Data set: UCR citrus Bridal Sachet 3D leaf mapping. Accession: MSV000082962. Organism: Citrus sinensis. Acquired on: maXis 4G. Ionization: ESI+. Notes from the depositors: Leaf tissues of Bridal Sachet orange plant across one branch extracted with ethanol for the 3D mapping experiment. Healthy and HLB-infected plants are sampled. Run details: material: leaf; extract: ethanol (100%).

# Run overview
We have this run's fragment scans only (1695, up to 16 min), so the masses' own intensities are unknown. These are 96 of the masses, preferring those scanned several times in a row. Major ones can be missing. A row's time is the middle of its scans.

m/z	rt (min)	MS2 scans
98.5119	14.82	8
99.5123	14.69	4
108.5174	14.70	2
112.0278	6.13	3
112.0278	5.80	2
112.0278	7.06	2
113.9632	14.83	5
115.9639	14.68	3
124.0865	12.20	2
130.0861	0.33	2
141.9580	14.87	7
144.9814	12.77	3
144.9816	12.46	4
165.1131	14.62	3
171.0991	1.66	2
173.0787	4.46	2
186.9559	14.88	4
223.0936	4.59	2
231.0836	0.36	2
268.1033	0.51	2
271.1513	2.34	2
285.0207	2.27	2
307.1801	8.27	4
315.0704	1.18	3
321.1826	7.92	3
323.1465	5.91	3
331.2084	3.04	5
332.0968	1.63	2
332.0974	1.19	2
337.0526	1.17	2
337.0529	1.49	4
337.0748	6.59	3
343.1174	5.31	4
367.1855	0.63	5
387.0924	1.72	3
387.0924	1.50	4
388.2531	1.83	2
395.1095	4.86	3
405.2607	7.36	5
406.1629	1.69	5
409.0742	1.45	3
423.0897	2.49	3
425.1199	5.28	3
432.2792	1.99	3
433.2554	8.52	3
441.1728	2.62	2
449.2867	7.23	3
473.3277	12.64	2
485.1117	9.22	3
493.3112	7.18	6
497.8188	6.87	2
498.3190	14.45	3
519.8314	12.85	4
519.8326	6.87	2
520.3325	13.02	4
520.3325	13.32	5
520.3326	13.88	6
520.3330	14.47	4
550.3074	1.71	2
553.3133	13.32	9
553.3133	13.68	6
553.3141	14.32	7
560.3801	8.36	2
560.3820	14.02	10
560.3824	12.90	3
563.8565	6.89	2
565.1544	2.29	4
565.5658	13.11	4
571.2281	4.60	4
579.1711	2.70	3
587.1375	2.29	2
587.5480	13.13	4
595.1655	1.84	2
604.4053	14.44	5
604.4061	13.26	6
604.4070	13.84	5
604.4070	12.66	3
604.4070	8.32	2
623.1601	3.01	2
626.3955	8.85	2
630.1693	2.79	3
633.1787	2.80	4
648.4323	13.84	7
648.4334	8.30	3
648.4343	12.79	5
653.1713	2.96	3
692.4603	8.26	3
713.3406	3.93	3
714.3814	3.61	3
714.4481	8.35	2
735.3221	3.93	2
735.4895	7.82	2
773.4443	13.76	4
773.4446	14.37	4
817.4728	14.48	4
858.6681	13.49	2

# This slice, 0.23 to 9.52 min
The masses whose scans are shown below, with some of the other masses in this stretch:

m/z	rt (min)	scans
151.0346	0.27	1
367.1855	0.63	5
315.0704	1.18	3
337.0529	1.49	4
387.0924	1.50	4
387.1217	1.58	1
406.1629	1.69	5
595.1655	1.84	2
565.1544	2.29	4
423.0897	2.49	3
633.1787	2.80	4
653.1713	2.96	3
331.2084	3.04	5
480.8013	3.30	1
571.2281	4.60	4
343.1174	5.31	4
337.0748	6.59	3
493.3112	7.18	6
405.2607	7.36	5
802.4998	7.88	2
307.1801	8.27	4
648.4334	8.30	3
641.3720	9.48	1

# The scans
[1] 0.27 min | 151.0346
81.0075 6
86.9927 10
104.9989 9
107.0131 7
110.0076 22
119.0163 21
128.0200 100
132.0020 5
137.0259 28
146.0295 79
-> Reads as magnesium adduct ion (MgC5H7N2O2+). Confidence 0.56.

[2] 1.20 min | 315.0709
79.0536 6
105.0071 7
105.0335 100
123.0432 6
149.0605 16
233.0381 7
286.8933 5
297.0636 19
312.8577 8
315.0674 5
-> Ion formula C13H15O9+; adduct and structure open. This ion alone may not settle the call. Confidence 0.97.
Peaks: m/z 79.0536 C6H7+; m/z 105.0335 C7H5O+; m/z 123.0432 C7H7O2+; m/z 149.0605 C9H9O2+; m/z 315.0674 C13H15O9+ (precursor)

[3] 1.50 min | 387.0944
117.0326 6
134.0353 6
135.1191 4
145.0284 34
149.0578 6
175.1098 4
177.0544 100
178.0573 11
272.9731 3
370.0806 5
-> Ion C16H19O11+, likely [M+H]+ of C16H18O11; structure open. Confidence 0.96.
Peaks: m/z 117.0326 C8H5O+; m/z 145.0284 C9H5O2+; m/z 149.0578 C9H9O2+; m/z 177.0544 C10H9O3+

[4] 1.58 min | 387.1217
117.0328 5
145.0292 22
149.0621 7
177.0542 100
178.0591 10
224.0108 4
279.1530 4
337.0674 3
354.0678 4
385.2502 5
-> Ranked ion formulas (unconfirmed): C16H23N2O7S+, score 0.14.

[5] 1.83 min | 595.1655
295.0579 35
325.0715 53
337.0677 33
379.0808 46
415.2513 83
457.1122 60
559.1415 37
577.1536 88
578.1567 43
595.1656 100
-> Ion formula C27H31O15+; adduct and structure open. Confidence 1.00.
Peaks: m/z 295.0579 C17H11O5+; m/z 325.0715 C18H13O6+; m/z 337.0677 C19H13O6+; m/z 457.1122 C23H21O10+; m/z 559.1415 C27H27O13+ (loss of 2 H2O); m/z 577.1536 C27H29O14+ (loss of H2O); m/z 595.1656 C27H31O15+ (precursor)

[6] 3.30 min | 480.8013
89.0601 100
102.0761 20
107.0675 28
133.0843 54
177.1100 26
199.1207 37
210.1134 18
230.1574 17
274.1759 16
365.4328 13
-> Small ions: 89.0601 C4H9O2+. Often a marker: 89.0601 (polyethylene glycol unit); isomers are possible.

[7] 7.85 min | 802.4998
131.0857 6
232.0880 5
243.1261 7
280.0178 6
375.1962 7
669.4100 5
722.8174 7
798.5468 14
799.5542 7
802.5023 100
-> Small ions: 131.0857 C10H11+.

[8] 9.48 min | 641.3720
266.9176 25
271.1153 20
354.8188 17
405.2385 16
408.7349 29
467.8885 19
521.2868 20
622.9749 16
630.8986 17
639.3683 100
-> Tentative composition C32H58KO10+. This ion alone may not settle the call.

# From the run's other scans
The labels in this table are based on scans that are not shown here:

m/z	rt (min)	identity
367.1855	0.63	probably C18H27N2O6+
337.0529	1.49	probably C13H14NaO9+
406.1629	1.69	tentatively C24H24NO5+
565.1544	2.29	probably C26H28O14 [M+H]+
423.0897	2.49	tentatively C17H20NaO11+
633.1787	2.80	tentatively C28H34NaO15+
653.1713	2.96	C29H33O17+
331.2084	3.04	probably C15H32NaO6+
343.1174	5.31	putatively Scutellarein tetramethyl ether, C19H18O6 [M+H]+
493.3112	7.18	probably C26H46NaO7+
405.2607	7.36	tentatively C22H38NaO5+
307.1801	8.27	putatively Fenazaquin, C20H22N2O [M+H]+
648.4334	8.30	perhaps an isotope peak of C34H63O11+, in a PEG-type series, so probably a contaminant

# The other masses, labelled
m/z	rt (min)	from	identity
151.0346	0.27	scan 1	probably a magnesium adduct ion
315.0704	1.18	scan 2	probably C13H15O9+
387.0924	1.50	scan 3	probably C16H18O11 [M+H]+
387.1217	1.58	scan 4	unknown
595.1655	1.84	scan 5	C27H31O15+
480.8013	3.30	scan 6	unknown
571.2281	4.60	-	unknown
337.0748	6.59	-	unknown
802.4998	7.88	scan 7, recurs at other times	unknown (perhaps background, or a peak's tail)
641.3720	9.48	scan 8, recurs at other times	tentatively C32H58KO10+ (perhaps background, or a peak's tail)